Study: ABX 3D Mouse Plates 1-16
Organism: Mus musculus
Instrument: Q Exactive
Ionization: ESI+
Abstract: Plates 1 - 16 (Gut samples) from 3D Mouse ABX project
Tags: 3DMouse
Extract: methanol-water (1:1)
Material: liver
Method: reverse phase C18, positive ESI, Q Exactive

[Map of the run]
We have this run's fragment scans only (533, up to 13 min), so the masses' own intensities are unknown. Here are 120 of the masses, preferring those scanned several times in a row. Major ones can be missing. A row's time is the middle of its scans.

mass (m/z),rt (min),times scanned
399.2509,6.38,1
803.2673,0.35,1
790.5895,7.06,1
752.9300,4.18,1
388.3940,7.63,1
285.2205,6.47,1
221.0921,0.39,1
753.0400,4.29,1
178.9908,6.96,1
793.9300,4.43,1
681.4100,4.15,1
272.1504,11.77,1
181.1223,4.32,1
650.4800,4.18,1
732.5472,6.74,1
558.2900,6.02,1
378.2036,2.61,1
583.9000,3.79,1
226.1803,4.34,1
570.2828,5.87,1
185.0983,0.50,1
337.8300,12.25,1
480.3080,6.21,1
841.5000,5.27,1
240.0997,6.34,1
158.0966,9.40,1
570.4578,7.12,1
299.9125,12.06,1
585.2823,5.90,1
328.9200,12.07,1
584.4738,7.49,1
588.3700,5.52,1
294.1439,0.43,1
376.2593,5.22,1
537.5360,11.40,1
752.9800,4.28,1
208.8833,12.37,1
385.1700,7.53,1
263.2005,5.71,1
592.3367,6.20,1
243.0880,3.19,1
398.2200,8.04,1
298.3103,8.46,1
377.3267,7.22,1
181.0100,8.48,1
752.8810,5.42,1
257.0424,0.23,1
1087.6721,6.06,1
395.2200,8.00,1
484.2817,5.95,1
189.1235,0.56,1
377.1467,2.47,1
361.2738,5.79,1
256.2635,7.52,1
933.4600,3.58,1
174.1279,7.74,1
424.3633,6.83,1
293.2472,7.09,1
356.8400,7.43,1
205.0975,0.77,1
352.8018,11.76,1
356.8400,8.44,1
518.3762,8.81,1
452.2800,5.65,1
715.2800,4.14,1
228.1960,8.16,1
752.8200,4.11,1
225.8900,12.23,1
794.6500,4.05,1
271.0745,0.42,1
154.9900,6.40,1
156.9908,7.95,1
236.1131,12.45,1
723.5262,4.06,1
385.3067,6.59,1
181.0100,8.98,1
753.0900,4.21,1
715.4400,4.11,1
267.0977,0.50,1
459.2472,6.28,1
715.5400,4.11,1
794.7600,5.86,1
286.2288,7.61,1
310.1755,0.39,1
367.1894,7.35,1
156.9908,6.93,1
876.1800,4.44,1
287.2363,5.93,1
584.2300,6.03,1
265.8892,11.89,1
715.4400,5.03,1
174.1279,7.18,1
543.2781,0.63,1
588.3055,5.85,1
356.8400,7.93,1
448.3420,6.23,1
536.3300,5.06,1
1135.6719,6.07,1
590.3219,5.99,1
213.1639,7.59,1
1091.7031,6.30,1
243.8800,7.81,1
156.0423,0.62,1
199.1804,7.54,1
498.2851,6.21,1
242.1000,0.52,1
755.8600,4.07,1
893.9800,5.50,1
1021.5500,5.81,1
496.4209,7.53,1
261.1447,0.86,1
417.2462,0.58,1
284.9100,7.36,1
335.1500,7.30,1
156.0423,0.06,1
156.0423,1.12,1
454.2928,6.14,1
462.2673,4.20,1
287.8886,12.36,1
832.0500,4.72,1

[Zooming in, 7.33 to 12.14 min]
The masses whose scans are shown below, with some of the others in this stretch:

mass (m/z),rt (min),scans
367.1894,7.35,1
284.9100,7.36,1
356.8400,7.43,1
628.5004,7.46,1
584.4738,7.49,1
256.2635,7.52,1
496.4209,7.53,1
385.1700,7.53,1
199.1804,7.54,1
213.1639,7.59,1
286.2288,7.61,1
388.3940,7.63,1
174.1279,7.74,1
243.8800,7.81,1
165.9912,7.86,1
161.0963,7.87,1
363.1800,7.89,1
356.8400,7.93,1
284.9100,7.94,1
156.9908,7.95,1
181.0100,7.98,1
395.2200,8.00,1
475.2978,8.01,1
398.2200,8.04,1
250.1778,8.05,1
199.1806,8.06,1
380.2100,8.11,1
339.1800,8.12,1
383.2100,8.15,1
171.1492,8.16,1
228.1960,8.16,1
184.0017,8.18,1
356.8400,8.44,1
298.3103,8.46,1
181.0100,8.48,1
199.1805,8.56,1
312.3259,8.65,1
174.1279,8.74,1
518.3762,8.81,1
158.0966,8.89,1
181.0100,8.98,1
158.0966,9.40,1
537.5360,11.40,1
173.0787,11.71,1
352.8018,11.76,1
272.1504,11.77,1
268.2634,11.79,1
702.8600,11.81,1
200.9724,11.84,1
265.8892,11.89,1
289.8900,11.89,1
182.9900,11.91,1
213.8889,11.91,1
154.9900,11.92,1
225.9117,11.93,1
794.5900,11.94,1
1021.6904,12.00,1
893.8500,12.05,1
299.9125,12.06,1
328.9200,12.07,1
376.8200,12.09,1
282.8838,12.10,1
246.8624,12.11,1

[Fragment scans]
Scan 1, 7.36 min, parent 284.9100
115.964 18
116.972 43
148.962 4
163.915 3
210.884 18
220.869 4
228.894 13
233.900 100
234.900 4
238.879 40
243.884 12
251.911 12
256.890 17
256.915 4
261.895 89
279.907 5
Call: Likely inorganic or metal-containing ion. (p = 0.80)

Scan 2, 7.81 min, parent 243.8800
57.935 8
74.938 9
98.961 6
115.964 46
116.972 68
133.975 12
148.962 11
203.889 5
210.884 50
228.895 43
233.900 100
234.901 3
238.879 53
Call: Likely inorganic or metal-containing ion. (p = 0.80)

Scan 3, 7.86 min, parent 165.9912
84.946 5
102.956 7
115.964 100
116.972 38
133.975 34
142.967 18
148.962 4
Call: Likely inorganic or metal-containing ion. (p = 0.80)

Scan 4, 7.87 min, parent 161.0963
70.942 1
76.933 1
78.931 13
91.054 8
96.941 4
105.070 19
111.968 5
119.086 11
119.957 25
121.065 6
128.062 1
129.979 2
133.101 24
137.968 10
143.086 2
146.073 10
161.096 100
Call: The ion is C11H13O+. (p = 0.99).
Fragment ions:
161.096 precursor
146.073 C10H10O+•
143.086 C11H11+ loss of H2O
133.101 C10H13+ loss of CO
121.065 C8H9O+ loss of C3H4
119.086 C9H11+ loss of C2H2O
105.070 C8H9+ loss of C3H4O
91.054 C7H7+ loss of C4H6O

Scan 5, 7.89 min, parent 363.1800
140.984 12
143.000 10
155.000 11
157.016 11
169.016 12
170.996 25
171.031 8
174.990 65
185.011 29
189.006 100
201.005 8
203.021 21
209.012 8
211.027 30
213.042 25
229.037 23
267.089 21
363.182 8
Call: Likely metal adduct ion. (p = 0.86)

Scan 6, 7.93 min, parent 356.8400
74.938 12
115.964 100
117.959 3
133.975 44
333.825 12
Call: Likely inorganic or metal-containing ion. (p = 0.80)

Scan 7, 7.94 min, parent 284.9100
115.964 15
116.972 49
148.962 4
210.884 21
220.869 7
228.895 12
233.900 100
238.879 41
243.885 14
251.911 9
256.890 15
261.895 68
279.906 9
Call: Likely inorganic or metal-containing ion. (p = 0.80)

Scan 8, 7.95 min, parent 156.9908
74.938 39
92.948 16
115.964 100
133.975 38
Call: Likely inorganic or metal-containing ion. (p = 0.80)

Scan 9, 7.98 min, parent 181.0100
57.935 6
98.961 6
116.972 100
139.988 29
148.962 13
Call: Likely inorganic or metal-containing ion. (p = 0.80)

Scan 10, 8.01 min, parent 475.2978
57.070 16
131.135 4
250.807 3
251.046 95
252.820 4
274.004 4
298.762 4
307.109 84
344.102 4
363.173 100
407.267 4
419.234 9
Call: Tentatively bis(2,4-ditert-butylphenyl) hydrogen phosphate, CC(C)(C)c1ccc(OP(=O)(O)Oc2ccc(C(C)(C)C)cc2C(C)(C)C)c(C(C)(C)C)c1 (C28H43O4P, [M+H]+). (p = 0.58).
Candidates for C28H43O4P [M+H]+, with the chance of each:
bis(2,4-ditert-butylphenyl) hydrogen phosphate, CC(C)(C)c1ccc(OP(=O)(O)Oc2ccc(C(C)(C)C)cc2C(C)(C)C)c(C(C)(C)C)c1, p=0.58
something else, p=0.42
Fragment ions:
419.234 C24H36O4P+ loss of C4H8
363.173 C20H28O4P+
307.109 C16H20O4P+
251.046 C12H12O4P+
57.070 C4H9+

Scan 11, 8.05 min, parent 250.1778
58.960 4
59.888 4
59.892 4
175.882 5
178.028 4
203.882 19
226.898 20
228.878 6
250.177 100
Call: The ion is C13H25NNaO2+. Another ion of the same compound would help confirm this.

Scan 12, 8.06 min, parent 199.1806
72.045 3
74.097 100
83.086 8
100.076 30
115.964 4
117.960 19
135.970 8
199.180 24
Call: Likely formula C11H22N2O ([M+H]+, ion C11H23N2O+). (p = 0.75).
Candidates for C11H22N2O [M+H]+, with the chance of each:
3-cyclohexyl-1,1-diethylurea, CCN(CC)C(=O)NC1CCCCC1, p=0.49
something else, p=0.51
Fragment ions:
199.180 precursor
100.076 C5H10NO+ loss of C6H13N
83.086 C6H11+
74.097 C4H12N+

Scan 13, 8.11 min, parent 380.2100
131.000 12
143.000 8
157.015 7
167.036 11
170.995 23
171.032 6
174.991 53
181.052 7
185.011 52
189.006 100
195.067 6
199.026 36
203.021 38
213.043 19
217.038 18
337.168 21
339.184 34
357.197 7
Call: Likely metal adduct ion. (p = 0.57)

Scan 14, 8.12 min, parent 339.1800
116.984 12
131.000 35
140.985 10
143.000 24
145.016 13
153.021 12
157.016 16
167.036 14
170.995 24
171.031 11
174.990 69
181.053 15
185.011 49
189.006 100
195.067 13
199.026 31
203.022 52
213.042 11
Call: Likely metal adduct ion. (p = 0.66)

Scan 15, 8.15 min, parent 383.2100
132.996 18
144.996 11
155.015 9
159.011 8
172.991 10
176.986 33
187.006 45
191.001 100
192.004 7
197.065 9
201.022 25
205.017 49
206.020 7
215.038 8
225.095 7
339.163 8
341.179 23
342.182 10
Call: Formula candidates: C17H35O7S+ 0.28.

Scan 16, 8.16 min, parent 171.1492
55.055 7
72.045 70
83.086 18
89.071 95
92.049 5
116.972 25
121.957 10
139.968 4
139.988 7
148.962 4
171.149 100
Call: Tentatively 3-Cyclohexyl-1,1-dimethylurea, CN(C)C(=O)NC1CCCCC1 (C9H18N2O, [M+H]+). (p = 0.57).
Candidates for C9H18N2O [M+H]+, with the chance of each:
3-Cyclohexyl-1,1-dimethylurea, CN(C)C(=O)NC1CCCCC1, p=0.57
something else, p=0.43
Fragment ions:
171.149 precursor
92.049 C6H6N+
89.071 C3H9N2O+ loss of C6H10
83.086 C6H11+ loss of C3H8N2O
72.045 C3H6NO+ loss of C6H13N
55.055 C4H7+

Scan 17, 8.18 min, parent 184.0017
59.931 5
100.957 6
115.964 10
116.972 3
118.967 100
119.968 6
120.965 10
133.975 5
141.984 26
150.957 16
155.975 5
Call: Likely inorganic or metal-containing ion. (p = 0.80)

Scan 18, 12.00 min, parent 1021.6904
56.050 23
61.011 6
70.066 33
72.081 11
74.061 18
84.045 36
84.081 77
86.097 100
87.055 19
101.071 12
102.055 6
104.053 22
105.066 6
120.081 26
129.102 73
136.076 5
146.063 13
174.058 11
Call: Small ions: 129.102 C6H13N2O+, 120.081 C8H10N+, 105.066 C3H9N2O2+, 102.055 C4H8NO2+, 101.071 C4H9N2O+, 87.055 C3H7N2O+, 86.097 C5H12N+, 84.081 C5H10N+, 84.045 C4H6NO+, 74.061 C3H8NO+, 72.081 C4H10N+, 70.066 C4H8N+, 56.050 C3H6N+. Often a marker: 120.081 (phenylalanine immonium), 86.097 (leucine or isoleucine immonium), 84.081 (lysine or pipecolate immonium); isomers are possible.

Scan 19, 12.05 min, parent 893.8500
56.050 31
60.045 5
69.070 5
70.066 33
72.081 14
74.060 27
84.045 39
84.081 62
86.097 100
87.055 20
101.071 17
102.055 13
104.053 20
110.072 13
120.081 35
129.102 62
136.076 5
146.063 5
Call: Small ions: 136.076 C8H10NO+, 129.102 C6H13N2O+, 120.081 C8H10N+, 102.055 C4H8NO2+, 101.071 C4H9N2O+, 87.055 C3H7N2O+, 86.097 C5H12N+, 84.081 C5H10N+, 84.045 C4H6NO+, 74.060 C3H8NO+, 72.081 C4H10N+, 70.066 C4H8N+, 56.050 C3H6N+. Often a marker: 120.081 (phenylalanine immonium), 86.097 (leucine or isoleucine immonium), 84.081 (lysine or pipecolate immonium); isomers are possible.

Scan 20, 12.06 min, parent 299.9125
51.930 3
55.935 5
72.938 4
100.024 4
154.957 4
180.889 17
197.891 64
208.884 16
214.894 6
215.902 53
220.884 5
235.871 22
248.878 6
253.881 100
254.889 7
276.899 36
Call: Likely inorganic or metal-containing ion. (p = 0.80)

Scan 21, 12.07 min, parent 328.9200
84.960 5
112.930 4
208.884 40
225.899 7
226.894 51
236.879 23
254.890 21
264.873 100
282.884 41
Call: Likely inorganic or metal-containing ion. (p = 0.80)

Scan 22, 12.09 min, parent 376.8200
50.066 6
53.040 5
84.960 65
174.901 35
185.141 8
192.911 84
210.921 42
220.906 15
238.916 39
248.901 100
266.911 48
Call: Likely inorganic or metal-containing ion. (p = 0.80)

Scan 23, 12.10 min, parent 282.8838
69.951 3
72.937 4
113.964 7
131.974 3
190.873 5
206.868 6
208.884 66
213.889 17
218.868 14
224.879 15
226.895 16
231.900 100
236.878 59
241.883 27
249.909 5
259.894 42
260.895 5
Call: Likely inorganic or metal-containing ion. (p = 0.80)

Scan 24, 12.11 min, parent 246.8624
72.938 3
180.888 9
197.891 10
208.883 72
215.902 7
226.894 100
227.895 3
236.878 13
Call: Likely inorganic or metal-containing ion. (p = 0.80)

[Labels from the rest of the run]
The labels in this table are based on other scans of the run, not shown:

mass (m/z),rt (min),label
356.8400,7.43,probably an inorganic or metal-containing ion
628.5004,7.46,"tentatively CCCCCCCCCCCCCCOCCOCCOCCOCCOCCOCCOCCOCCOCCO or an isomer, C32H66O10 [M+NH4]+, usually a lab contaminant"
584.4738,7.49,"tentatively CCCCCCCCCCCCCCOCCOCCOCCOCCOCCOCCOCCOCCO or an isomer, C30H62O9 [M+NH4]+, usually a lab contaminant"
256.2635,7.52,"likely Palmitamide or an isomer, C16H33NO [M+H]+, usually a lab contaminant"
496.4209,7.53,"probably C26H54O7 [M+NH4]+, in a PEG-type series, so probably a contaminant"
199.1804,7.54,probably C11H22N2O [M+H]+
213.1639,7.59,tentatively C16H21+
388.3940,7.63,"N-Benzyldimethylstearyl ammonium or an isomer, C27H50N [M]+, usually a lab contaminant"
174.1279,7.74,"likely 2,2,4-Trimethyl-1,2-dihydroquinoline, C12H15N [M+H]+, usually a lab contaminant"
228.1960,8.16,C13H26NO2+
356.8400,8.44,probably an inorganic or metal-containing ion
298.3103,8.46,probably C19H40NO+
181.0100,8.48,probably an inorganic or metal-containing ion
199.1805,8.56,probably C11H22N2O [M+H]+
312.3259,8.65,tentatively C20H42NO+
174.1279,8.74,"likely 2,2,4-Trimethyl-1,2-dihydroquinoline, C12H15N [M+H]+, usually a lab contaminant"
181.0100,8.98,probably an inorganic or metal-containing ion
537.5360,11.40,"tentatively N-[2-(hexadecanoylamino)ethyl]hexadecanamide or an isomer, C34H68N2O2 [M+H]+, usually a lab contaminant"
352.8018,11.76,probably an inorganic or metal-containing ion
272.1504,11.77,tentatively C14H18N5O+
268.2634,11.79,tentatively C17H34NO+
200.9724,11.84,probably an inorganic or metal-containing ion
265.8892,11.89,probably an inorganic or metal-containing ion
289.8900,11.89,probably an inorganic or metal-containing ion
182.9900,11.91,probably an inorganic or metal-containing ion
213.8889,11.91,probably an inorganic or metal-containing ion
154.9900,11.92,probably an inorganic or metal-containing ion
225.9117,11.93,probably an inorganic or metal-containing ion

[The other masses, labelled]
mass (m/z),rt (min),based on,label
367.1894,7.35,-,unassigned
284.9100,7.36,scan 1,probably an inorganic or metal-containing ion
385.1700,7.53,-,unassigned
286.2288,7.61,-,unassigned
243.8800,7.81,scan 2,probably an inorganic or metal-containing ion
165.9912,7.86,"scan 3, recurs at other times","probably an inorganic or metal-containing ion (perhaps background, or a peak's tail)"
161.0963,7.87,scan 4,C11H13O+
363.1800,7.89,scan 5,probably a metal adduct ion
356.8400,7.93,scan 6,probably an inorganic or metal-containing ion
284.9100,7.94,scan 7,probably an inorganic or metal-containing ion
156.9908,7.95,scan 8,probably an inorganic or metal-containing ion
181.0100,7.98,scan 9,probably an inorganic or metal-containing ion
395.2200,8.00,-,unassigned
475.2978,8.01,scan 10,"tentatively bis(2,4-ditert-butylphenyl) hydrogen phosphate, C28H43O4P [M+H]+, usually a lab contaminant"
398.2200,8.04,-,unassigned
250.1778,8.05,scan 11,probably C13H25NNaO2+
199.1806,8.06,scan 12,probably C11H22N2O [M+H]+
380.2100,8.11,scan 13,probably a metal adduct ion
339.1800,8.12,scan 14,probably a metal adduct ion
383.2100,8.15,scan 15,unassigned
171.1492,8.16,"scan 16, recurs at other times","tentatively 3-Cyclohexyl-1,1-dimethylurea, C9H18N2O [M+H]+ (perhaps background, or a peak's tail)"
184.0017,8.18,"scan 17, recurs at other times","probably an inorganic or metal-containing ion (perhaps background, or a peak's tail)"
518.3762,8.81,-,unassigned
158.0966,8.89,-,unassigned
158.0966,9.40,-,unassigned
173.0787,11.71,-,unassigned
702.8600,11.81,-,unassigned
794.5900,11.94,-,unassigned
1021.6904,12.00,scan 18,unassigned
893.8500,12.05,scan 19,unassigned
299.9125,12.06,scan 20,probably an inorganic or metal-containing ion
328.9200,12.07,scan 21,probably an inorganic or metal-containing ion
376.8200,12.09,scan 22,probably an inorganic or metal-containing ion
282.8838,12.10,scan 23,probably an inorganic or metal-containing ion
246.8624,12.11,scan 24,probably an inorganic or metal-containing ion